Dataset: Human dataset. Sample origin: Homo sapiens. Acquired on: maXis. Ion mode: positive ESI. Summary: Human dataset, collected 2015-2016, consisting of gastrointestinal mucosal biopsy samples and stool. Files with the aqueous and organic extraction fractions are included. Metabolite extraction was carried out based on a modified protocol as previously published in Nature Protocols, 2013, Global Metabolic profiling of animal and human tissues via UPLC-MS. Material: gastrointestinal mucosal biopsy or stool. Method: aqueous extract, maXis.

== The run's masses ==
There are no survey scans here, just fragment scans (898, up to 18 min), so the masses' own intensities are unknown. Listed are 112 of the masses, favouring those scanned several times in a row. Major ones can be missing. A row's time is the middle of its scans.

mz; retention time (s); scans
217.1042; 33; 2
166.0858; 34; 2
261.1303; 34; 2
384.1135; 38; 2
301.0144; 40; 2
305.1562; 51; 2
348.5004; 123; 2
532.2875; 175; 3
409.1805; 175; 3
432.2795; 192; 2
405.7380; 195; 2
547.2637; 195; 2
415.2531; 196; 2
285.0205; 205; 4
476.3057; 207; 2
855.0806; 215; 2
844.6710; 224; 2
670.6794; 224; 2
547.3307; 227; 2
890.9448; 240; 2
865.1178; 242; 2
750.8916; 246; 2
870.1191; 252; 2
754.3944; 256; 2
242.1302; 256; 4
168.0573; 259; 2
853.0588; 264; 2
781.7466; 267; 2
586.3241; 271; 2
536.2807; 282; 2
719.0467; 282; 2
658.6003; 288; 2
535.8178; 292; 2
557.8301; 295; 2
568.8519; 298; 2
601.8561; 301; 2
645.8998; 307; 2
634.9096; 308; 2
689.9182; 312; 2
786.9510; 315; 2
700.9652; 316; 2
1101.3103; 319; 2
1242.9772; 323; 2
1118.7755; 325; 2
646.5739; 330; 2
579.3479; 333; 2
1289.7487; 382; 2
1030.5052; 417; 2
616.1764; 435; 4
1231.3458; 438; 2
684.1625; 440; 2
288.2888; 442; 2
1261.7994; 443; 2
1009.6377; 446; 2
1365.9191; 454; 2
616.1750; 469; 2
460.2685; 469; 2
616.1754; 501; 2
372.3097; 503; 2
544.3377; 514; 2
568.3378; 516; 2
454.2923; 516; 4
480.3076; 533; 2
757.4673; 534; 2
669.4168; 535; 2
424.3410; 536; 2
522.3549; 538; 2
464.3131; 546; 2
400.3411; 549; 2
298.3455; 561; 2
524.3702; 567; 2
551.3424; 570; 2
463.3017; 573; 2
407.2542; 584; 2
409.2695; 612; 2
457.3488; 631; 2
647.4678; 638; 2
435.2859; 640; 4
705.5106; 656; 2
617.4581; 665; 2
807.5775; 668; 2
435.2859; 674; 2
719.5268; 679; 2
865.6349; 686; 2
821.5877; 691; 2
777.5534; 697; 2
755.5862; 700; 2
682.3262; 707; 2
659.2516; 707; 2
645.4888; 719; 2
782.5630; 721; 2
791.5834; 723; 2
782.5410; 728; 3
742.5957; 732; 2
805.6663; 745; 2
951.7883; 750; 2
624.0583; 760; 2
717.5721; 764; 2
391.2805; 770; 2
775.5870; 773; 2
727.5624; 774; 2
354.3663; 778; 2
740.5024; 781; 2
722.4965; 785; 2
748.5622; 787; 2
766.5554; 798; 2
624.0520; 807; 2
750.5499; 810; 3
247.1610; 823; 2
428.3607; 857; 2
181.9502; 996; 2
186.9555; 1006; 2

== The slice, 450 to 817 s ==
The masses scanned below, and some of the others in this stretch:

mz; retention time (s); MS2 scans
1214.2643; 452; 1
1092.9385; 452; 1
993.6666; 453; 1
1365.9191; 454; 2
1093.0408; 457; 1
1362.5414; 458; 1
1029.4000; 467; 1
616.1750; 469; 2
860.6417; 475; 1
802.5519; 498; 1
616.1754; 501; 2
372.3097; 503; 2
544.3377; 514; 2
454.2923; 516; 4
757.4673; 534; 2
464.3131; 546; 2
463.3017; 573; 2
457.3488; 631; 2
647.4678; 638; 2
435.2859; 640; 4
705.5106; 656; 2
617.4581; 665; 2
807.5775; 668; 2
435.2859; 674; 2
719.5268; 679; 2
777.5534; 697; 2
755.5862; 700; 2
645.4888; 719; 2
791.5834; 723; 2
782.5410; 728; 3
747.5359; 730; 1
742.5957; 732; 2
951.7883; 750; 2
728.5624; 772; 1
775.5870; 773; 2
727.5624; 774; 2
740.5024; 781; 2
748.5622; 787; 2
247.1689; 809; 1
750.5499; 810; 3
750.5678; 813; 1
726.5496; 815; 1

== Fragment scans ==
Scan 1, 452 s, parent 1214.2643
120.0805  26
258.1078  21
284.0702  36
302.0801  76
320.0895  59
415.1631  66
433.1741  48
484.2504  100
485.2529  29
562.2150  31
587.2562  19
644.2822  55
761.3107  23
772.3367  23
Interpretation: Unknown.

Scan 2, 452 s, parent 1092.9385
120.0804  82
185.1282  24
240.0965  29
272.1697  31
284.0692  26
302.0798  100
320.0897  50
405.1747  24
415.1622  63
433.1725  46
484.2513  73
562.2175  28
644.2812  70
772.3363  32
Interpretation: No annotation.

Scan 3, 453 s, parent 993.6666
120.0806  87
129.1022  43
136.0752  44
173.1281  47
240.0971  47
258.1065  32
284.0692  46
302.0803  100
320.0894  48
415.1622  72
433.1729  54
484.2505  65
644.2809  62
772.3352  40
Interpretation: Unassigned.

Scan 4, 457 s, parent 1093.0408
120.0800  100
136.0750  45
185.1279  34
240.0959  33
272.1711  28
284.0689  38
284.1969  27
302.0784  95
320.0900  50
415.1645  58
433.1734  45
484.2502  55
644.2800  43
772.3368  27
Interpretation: No confident match or formula.

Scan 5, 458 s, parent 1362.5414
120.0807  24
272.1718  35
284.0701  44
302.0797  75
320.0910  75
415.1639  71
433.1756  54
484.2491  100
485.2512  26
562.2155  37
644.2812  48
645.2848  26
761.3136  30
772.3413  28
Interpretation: Unassigned.

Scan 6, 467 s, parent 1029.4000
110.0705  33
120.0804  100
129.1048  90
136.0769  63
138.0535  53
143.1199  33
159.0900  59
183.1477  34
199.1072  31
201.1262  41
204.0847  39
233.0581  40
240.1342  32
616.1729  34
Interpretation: No confident match or formula.

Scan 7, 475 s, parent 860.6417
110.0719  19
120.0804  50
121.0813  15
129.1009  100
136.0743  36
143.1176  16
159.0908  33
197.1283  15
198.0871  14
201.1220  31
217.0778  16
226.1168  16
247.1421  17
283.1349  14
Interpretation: Unassigned.

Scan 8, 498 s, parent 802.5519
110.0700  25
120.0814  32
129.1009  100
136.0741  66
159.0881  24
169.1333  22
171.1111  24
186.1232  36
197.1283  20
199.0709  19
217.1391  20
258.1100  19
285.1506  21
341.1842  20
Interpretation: No confident match or formula.

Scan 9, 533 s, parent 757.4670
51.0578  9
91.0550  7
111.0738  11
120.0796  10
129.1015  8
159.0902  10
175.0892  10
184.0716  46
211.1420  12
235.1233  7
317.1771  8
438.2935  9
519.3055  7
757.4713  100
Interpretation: By mass alone: 91.0550 C7H7+. Commonly read as 91.0550 (benzyl or tropylium), though other structures fit.

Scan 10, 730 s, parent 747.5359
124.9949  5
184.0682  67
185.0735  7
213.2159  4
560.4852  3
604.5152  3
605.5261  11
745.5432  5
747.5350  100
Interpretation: Best ion formula, uncertain: C43H76N2O6P+. This scan alone may not settle the call.

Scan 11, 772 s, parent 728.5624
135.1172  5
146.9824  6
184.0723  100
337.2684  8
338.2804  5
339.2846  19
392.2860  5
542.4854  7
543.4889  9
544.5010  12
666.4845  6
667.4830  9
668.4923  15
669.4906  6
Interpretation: Likely formula C41H78NO7P ([M+H]+, ion C41H79NO7P+). This scan alone may not settle the call.

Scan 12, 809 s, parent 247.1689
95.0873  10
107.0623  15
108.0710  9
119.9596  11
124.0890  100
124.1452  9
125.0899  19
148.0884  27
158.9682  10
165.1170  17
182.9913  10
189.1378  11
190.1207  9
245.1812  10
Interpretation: Ion formula C16H23O2+; adduct and structure open.

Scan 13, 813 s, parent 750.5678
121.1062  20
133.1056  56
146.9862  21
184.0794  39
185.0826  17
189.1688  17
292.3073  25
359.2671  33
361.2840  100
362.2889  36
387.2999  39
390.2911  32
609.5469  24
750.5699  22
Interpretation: Losses from the precursor: C2H8NO4P to 609.5469.

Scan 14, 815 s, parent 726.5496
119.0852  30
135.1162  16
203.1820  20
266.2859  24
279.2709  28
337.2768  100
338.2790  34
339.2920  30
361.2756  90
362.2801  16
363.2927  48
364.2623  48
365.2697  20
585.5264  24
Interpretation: Losses from the precursor: C2H8NO4P to 585.5264. By mass alone: 135.1162 C10H15+, 119.0852 C9H11+. Candidate ion formulas, none certain: C41H76NO9+ 0.32.

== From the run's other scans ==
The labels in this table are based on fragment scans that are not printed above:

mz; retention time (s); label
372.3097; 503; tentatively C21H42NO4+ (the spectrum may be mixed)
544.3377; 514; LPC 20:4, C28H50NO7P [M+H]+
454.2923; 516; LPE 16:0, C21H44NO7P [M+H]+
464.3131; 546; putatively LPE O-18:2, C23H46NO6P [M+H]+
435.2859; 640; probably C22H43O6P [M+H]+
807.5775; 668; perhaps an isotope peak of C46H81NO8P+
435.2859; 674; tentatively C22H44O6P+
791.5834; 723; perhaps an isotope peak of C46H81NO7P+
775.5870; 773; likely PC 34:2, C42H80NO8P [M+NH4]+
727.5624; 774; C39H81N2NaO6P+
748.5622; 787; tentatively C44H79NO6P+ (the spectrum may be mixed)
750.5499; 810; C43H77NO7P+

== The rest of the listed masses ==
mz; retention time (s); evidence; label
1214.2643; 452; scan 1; unlabelled
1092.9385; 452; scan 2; unlabelled
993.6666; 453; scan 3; unlabelled
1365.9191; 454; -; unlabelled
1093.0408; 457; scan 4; unlabelled
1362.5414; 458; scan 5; unlabelled
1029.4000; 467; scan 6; unlabelled
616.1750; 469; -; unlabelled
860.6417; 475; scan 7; unlabelled
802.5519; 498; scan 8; unlabelled
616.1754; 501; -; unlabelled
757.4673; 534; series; likely an ethoxylated polymer, in a series 44.026 Da apart in neutral mass
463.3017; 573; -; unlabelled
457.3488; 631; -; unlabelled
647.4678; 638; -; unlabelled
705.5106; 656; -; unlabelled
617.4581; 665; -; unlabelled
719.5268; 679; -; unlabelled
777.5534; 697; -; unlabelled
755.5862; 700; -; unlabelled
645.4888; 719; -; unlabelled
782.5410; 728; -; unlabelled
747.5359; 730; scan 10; tentatively C43H76N2O6P+
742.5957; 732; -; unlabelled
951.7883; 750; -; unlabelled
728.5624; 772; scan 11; probably C41H78NO7P [M+H]+
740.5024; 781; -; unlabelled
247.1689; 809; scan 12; C16H23O2+
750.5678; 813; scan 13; unlabelled
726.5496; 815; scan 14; unlabelled